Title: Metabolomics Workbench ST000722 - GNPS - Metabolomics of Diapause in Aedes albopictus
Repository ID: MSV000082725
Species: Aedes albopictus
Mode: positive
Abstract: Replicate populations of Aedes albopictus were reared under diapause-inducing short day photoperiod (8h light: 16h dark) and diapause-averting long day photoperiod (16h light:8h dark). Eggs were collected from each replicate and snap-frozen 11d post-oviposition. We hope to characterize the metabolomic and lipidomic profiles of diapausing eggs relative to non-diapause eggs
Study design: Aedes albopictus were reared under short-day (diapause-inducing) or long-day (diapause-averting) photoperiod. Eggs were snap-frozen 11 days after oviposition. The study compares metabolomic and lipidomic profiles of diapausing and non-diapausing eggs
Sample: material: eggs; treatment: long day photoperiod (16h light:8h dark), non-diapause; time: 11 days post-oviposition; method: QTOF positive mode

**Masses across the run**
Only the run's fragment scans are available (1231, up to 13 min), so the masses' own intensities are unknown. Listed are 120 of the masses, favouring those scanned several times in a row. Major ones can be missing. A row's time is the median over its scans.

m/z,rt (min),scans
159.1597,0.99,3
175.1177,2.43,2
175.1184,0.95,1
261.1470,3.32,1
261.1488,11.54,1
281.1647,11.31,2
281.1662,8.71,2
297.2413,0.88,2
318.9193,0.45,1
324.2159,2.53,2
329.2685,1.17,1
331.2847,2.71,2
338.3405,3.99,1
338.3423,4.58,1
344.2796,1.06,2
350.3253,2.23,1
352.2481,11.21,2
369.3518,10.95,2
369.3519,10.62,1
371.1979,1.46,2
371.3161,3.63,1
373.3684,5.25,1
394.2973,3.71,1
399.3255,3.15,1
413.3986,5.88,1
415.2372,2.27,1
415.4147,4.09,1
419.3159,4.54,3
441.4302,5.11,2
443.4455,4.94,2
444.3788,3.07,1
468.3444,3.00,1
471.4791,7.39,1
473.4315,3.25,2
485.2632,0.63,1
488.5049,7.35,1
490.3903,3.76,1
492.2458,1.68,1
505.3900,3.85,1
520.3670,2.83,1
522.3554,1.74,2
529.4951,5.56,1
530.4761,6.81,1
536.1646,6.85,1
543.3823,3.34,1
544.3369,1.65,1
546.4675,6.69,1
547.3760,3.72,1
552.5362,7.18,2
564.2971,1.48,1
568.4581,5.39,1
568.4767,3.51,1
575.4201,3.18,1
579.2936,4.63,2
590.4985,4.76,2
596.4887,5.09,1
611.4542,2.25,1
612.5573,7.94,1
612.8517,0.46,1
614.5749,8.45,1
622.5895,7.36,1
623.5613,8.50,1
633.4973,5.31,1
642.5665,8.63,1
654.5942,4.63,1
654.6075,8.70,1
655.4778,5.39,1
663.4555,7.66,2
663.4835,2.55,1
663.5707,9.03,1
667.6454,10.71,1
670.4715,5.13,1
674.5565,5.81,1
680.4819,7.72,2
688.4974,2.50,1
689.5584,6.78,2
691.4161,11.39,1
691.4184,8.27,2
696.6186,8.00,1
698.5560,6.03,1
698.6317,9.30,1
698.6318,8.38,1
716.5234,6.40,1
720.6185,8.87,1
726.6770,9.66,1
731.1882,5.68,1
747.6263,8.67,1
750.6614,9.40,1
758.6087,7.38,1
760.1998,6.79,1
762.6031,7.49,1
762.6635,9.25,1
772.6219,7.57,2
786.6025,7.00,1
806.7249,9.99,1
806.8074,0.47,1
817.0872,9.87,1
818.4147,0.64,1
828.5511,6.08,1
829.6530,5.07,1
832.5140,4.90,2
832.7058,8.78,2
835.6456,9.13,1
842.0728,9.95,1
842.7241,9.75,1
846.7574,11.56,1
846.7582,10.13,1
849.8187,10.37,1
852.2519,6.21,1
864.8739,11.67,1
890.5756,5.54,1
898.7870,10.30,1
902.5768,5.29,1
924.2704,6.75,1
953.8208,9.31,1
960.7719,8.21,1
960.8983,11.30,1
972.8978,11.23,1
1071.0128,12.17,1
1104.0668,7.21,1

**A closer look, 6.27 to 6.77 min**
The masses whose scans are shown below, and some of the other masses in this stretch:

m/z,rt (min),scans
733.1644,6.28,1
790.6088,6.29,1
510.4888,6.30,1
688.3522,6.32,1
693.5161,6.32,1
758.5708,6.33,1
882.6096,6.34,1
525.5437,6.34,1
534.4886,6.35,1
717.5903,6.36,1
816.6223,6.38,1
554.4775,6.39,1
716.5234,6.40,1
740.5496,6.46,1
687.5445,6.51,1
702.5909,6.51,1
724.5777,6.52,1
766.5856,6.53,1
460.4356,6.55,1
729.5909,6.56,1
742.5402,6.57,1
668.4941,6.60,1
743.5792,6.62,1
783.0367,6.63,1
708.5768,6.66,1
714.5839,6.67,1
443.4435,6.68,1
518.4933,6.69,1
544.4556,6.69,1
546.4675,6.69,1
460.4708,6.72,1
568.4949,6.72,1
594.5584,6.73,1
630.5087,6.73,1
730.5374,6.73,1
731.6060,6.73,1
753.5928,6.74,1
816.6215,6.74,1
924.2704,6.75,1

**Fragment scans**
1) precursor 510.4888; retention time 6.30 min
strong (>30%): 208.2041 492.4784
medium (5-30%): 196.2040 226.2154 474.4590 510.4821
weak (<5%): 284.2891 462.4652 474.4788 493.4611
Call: Ion C32H64NO3+, likely [M+H]+ of C32H63NO3; structure open. Likely class: Sphingolipids. A better scan would help confirm this.
Assigned peaks:
- m/z 226.2154 C14H28NO+
- m/z 462.4652 C31H60NO+
- m/z 492.4784 C32H62NO2+
- m/z 510.4821 C32H64NO3+ precursor

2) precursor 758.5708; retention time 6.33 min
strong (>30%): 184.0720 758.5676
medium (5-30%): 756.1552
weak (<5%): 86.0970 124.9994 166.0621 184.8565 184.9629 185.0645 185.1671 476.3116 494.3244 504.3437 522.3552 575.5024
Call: phosphatidylcholine; PC 34:2; C42H80NO8P; [M+H]+.
Assigned peaks:
- m/z 86.0970 C5H12N+
- m/z 124.9994 C2H6O4P+
- m/z 184.0720 C5H15NO4P+
- m/z 494.3244 C24H49NO7P+
- m/z 522.3552 C26H53NO7P+
- m/z 758.5676 C42H81NO8P+ precursor

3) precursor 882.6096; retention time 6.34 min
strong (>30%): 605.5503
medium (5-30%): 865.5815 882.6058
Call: Ion C45H89NO13P+, likely [M+NH4]+ of C45H85O13P; structure open. Likely class: Glycerophospholipids.
Assigned peaks:
- m/z 605.5503 C39H73O4+
- m/z 865.5815 C45H86O13P+
- m/z 882.6058 C45H89NO13P+ precursor

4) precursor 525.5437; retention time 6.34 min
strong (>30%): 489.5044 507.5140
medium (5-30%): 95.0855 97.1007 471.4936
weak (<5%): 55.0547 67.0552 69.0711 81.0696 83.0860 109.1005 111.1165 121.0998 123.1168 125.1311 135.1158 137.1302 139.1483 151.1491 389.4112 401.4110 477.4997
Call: Fragments with one fitting formula: 97.1007 C7H13+, 95.0855 C7H11+.

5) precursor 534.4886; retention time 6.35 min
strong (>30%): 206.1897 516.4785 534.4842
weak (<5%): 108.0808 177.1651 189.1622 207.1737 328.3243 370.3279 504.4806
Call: Likely the lipid Cer 34:3;O2 (C34H63NO3, [M+H]+).
Assigned peaks:
- m/z 206.1897 C14H24N+
- m/z 516.4785 C34H62NO2+
- m/z 534.4842 C34H64NO3+ precursor

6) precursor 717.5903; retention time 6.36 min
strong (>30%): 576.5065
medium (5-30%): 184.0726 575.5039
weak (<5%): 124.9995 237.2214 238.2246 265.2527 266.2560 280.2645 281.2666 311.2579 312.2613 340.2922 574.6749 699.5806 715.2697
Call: Ion formula C40H82N2O6P+; adduct and structure open.

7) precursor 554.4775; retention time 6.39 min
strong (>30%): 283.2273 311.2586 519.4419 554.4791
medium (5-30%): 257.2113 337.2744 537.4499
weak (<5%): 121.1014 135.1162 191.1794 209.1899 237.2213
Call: [M+NH4]+ of DG 14:1_16:1, C33H60O5 (rule-based lipid annotation). Chain lengths come from the fragments; sn-positions and double-bond positions are open.
Assigned peaks:
- m/z 257.2113 C15H29O3+
- m/z 283.2273 C17H31O3+
- m/z 311.2586 C19H35O3+
- m/z 337.2744 C21H37O3+
- m/z 519.4419 C33H59O4+
- m/z 537.4499 C33H61O5+
- m/z 554.4791 C33H64NO5+ precursor

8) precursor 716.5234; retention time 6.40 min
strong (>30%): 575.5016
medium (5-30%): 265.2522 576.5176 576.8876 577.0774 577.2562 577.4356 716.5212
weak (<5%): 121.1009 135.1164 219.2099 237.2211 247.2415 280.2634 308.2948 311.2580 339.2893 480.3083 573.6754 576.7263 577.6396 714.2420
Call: [M+H]+ of PE 34:2, C39H74NO8P (rule-based lipid annotation). Sum composition; the individual chains are not resolved.
Assigned peaks:
- m/z 237.2211 C16H29O+
- m/z 265.2522 C18H33O+
- m/z 280.2634 C18H34NO+
- m/z 575.5016 C37H67O4+
- m/z 716.5212 C39H75NO8P+ precursor

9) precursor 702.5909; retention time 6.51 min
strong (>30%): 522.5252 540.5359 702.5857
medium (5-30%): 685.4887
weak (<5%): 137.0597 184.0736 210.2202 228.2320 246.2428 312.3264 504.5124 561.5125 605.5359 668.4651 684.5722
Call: Likely the lipid HexCer 34:0;O2 (C40H79NO8, [M+H]+).
Assigned peaks:
- m/z 228.2320 C14H30NO+
- m/z 522.5252 C34H68NO2+
- m/z 540.5359 C34H70NO3+
- m/z 702.5857 C40H80NO8+ precursor

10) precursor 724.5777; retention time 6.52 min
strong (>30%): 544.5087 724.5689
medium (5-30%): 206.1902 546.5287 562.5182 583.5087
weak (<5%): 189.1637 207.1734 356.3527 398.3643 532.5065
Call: Comes out with scan 9, and the two masses fit one molecule, C40H79NO8, as [M+H]+ there and [M+Na]+ here. From this scan alone: Ion C42H78NO8+, likely [M+H]+ of C42H77NO8; structure open.
Assigned peaks:
- m/z 206.1902 C14H24N+
- m/z 544.5087 C36H66NO2+
- m/z 562.5182 C36H68NO3+
- m/z 583.5087 C39H67O3+
- m/z 724.5689 C42H78NO8+ precursor

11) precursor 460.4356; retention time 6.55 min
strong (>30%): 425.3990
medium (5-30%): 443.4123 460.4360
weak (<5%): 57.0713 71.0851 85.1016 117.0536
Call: Ion C27H58NO4+, likely [M+NH4]+ of C27H54O4; structure open. Likely class: Glycerolipids.
Assigned peaks:
- m/z 117.0536 C5H9O3+
- m/z 425.3990 C27H53O3+
- m/z 460.4360 C27H58NO4+ precursor

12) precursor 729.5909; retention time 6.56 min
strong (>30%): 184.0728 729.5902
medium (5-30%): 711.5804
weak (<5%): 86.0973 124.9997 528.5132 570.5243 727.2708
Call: Level 3: SM 36:2;O2 | C41H81N2O6P | [M+H]+. Sum composition; the individual chains are not resolved.
Assigned peaks:
- m/z 184.0728 C5H15NO4P+
- m/z 711.5804 C41H80N2O5P+
- m/z 729.5902 C41H82N2O6P+ precursor

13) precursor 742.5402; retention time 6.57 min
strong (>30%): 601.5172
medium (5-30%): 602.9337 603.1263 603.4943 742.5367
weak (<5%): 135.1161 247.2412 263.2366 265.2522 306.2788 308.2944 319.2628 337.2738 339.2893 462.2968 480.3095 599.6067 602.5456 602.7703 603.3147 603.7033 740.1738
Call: Lipid: PE 36:3 (C41H76NO8P, [M+H]+).
Assigned peaks:
- m/z 265.2522 C18H33O+
- m/z 306.2788 C20H36NO+
- m/z 601.5172 C39H69O4+
- m/z 603.4943 C38H67O5+
- m/z 742.5367 C41H77NO8P+ precursor

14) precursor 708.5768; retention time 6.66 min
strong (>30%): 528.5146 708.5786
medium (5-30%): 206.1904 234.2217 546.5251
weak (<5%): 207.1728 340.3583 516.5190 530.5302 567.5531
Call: Likely the lipid HexCer 36:2;O2 (C42H79NO8, [M+H-H2O]+).
Assigned peaks:
- m/z 206.1904 C14H24N+
- m/z 234.2217 C16H28N+
- m/z 528.5146 C36H66NO+
- m/z 530.5302 C36H68NO+
- m/z 546.5251 C36H68NO2+
- m/z 708.5786 C42H78NO7+ precursor

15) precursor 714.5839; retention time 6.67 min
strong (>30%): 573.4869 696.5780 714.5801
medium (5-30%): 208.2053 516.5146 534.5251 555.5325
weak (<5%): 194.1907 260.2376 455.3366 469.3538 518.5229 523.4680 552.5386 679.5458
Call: Ion formula C41H80NO8+; adduct and structure open.

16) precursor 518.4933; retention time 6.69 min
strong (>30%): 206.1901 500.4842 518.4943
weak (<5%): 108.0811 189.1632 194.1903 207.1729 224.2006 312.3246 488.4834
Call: Ion formula C34H64NO2+; adduct and structure open.
Assigned peaks:
- m/z 206.1901 C14H24N+
- m/z 500.4842 C34H62NO+
- m/z 518.4943 C34H64NO2+ precursor

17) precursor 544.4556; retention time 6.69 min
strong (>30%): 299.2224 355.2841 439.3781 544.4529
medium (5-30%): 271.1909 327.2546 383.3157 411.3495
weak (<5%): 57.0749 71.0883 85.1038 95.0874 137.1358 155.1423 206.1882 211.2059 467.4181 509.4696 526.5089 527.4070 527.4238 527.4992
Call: Ion C31H62NO6+, likely [M+NH4]+ of C31H58O6; structure open. Likely class: Glycerolipids.
Assigned peaks:
- m/z 155.1423 C10H19O+
- m/z 271.1909 C15H27O4+
- m/z 299.2224 C17H31O4+
- m/z 327.2546 C19H35O4+
- m/z 355.2841 C21H39O4+
- m/z 383.3157 C23H43O4+
- m/z 411.3495 C28H45NO+•
- m/z 439.3781 C27H51O4+
- m/z 544.4529 C31H62NO6+ precursor

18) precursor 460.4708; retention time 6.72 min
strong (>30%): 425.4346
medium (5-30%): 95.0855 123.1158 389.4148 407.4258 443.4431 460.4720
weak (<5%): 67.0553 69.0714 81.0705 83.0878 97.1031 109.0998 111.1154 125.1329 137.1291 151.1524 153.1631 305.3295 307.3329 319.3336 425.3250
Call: Ion C28H62NO3+, likely [M+NH4]+ of C28H58O3; structure open. Likely class: Fatty Acyls.
Assigned peaks:
- m/z 81.0705 C6H9+
- m/z 95.0855 C7H11+
- m/z 123.1158 C9H15+
- m/z 389.4148 C28H53+
- m/z 407.4258 C28H55O+
- m/z 425.4346 C28H57O2+
- m/z 443.4431 C28H59O3+
- m/z 460.4720 C28H62NO3+ precursor
Possible structures for C28H58O3 [M+NH4]+ (probability):
- 0.09 OCCCCCCCCCCCCCCCCCCCCCCCCCCC(O)CO (in silico)
- 0.09 octacosane-1,3,27-triol, CC(O)CCCCCCCCCCCCCCCCCCCCCCCC(O)CCO
- 0.82 other

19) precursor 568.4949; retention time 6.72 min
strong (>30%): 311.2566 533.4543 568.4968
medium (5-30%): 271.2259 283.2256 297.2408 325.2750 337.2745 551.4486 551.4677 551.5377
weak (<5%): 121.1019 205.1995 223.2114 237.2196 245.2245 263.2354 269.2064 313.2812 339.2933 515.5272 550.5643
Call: [M+NH4]+ of DG 31:2, C34H62O5 (rule-based lipid annotation).
Assigned peaks:
- m/z 271.2259 C16H31O3+
- m/z 283.2256 C17H31O3+
- m/z 297.2408 C18H33O3+
- m/z 311.2566 C19H35O3+
- m/z 325.2750 C20H37O3+
- m/z 337.2745 C21H37O3+
- m/z 533.4543 C34H61O4+
- m/z 551.4677 C34H63O5+
- m/z 568.4968 C34H66NO5+ precursor

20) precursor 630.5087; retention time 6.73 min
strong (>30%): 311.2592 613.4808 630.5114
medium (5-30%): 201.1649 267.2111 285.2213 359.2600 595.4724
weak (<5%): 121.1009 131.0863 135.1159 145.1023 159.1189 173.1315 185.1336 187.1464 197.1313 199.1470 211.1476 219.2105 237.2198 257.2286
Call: diacylglycerol; DG 16:1_20:5; C39H64O5; [M+NH4]+.
Assigned peaks:
- m/z 267.2111 C20H27+
- m/z 285.2213 C20H29O+
- m/z 311.2592 C19H35O3+
- m/z 595.4724 C39H63O4+
- m/z 613.4808 C39H65O5+
- m/z 630.5114 C39H68NO5+ precursor

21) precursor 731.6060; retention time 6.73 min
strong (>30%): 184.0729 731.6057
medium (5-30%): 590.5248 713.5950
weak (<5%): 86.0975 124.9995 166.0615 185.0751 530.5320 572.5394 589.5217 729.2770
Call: sphingomyelin; SM 36:1;O2; C41H83N2O6P; [M+H]+. Sum composition; the individual chains are not resolved.
Assigned peaks:
- m/z 124.9995 C2H6O4P+
- m/z 184.0729 C5H15NO4P+
- m/z 572.5394 C38H70NO2+
- m/z 590.5248 C34H73NO4P+
- m/z 713.5950 C41H82N2O5P+
- m/z 731.6057 C41H84N2O6P+ precursor

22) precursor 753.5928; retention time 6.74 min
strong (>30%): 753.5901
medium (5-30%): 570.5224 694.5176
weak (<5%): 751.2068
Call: Comes out with scan 21, and together they fit one molecule, C41H83N2O6P, as [M+H]+ there and [M+Na]+ here. So this ion is probably C41H83N2NaO6P+.
Assigned peaks:
- m/z 694.5176 C38H74NNaO6P+
- m/z 753.5901 C41H83N2NaO6P+ precursor

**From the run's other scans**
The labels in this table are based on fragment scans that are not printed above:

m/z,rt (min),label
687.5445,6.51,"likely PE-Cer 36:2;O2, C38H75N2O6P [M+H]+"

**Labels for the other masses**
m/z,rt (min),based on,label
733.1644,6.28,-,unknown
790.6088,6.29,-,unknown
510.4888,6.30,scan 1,probably C32H63NO3 [M+H]+
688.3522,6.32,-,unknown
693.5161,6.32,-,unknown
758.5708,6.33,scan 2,"PC 34:2, C42H80NO8P [M+H]+"
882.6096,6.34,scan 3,probably C45H85O13P [M+NH4]+
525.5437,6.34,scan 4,unknown
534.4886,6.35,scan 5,"likely Cer 34:3;O2, C34H63NO3 [M+H]+"
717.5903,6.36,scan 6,probably C40H82N2O6P+
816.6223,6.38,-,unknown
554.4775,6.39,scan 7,"DG 14:1_16:1, C33H60O5 [M+NH4]+"
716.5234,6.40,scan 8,"PE 34:2, C39H74NO8P [M+H]+"
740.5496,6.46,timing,probably [M+K]+ of the molecule that gives 702.5909 (likely HexCer 34:0;O2)
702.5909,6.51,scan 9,"likely HexCer 34:0;O2, C40H79NO8 [M+H]+"
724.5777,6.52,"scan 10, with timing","probably C42H77NO8 [M+H]+, though it may just be [M+Na]+ of the molecule that gives 702.5909 (likely HexCer 34:0;O2)"
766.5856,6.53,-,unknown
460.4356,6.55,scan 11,probably C27H54O4 [M+NH4]+
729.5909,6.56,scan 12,"SM 36:2;O2, C41H81N2O6P [M+H]+"
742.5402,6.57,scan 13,"PE 36:3, C41H76NO8P [M+H]+"
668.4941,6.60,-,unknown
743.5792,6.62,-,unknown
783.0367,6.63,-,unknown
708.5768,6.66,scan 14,"likely HexCer 36:2;O2, C42H79NO8 [M+H-H2O]+"
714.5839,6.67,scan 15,probably C41H80NO8+
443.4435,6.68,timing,probably [M+H]+ of the molecule that gives 460.4708 (C28H58O3)
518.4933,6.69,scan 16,C34H64NO2+
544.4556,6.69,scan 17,probably C31H58O6 [M+NH4]+
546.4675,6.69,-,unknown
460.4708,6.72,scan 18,probably C28H58O3 [M+NH4]+
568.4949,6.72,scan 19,"DG 31:2, C34H62O5 [M+NH4]+"
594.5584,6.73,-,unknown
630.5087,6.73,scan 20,"DG 16:1_20:5, C39H64O5 [M+NH4]+"
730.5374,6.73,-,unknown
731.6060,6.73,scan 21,"SM 36:1;O2, C41H83N2O6P [M+H]+"
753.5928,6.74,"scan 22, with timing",probably [M+Na]+ of the molecule that gives 731.6060 (SM 36:1;O2)
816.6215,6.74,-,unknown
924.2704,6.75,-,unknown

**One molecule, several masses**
- At 6.51 min, 2 masses probably come from one molecule, likely HexCer 34:0;O2 (C40H79NO8): 702.5909 [M+H]+ and 740.5496 [M+K]+.
- At 6.72 min, 2 masses probably come from one molecule, C28H58O3: 460.4708 [M+NH4]+ and 443.4435 [M+H]+.
- At 6.73 min, 2 masses probably come from one molecule, SM 36:1;O2 (C41H83N2O6P): 731.6060 [M+H]+ and 753.5928 [M+Na]+.